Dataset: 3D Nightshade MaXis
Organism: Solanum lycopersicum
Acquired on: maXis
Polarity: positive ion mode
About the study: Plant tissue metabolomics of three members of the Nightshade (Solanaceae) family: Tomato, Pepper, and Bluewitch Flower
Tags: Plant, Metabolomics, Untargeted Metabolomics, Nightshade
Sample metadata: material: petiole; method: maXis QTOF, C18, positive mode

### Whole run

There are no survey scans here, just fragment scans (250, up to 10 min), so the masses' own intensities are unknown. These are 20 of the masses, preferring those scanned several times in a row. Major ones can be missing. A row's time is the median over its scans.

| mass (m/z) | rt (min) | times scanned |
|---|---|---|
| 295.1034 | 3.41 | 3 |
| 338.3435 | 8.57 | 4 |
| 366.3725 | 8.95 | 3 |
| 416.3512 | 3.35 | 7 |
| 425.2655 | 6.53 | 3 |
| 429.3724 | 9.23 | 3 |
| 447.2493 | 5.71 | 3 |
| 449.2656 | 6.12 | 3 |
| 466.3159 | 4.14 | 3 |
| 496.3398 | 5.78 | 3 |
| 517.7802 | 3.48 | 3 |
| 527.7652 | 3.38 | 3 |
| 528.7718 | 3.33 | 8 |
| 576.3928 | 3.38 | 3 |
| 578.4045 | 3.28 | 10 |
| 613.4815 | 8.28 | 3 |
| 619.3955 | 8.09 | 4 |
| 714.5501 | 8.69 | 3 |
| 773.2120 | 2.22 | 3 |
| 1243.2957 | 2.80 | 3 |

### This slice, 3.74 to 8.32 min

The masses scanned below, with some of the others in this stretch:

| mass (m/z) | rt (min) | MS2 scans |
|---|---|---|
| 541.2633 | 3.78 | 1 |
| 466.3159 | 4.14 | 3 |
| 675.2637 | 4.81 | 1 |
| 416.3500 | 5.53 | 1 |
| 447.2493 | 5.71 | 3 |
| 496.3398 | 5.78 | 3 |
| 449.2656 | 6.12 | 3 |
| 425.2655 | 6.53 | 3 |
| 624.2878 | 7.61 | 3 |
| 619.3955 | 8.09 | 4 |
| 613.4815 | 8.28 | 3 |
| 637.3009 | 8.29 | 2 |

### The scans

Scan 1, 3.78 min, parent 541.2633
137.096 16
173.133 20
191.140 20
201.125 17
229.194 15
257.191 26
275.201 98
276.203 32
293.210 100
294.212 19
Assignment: Composition C27H41O11+; not identified further. (p = 0.98).
Fragment ions:
  137.096 C9H13O+
  173.133 C13H17+
  229.194 C17H25+
  257.191 C18H25O+
  275.201 C18H27O2+
  293.210 C18H29O3+

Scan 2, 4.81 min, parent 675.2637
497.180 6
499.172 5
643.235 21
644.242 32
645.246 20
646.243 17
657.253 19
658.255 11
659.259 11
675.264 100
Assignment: C38H45BrFN2O3+ fits the precursor's mass; [M+H]+ of C38H44BrFN2O3. Structure not assigned.
Fragment ions:
  643.235 C37H41BrFN2O2+
  645.246 C37H43BrFN2O2+
  657.253 C38H43BrFN2O2+
  675.264 precursor

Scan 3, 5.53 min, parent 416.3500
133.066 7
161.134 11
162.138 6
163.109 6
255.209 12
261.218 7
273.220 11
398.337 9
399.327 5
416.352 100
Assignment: Composition C27H46NO2+; not identified further. (p = 1.00). Class: Steroids and steroid derivatives.
Fragment ions:
  133.066 C9H9O+
  161.134 C12H17+
  255.209 C19H27+
  273.220 C19H29O+
  399.327 C27H43O2+
  416.352 precursor

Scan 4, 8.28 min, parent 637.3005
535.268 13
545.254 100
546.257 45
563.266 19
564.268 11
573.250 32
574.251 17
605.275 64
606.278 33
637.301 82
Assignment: Likely formula C37H40N4O6 ([M+H]+, ion C37H41N4O6+). (p = 0.98).
Possible structures for C37H40N4O6 [M+H]+ (probability):
  C=Cc1c(C)c2cc3[nH]c(cc4nc(c(CC(=O)OC)c5nc(cc1[nH]2)C(C)=C5C(=O)OC)C(CCC(=O)OC)C4C)c(C)c3C=C, p=0.33
  C=Cc1cc2cc3[nH]c(cc4nc(cc5nc(cc1[nH]2)C(C)=C5CCC(=O)OC)C(CCC(=O)OC)=C4C)c(C)c3CCC(=O)OC, p=0.03
  none of these, p=0.64
Fragment ions:
  535.268 C33H35N4O3+
  545.254 C34H33N4O3+
  563.266 C34H35N4O4+
  573.250 C35H33N4O4+
  605.275 C36H37N4O5+
  637.301 precursor

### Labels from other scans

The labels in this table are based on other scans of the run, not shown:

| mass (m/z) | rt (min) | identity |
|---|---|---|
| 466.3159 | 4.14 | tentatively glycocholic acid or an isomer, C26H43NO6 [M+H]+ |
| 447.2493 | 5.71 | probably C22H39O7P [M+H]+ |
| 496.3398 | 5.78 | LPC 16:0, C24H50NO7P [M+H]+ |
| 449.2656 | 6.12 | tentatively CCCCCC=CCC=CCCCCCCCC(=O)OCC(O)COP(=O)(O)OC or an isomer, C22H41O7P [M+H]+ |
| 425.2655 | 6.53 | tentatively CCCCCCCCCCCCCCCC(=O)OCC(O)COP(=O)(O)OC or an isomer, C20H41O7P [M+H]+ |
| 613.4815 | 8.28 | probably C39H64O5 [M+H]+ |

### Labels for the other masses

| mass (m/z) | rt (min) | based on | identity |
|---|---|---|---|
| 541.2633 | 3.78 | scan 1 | C27H41O11+ |
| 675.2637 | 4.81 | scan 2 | probably C38H44BrFN2O3 [M+H]+ |
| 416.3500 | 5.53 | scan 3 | C27H46NO2+ |
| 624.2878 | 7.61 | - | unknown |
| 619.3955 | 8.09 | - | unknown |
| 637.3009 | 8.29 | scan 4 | probably C37H40N4O6 [M+H]+ |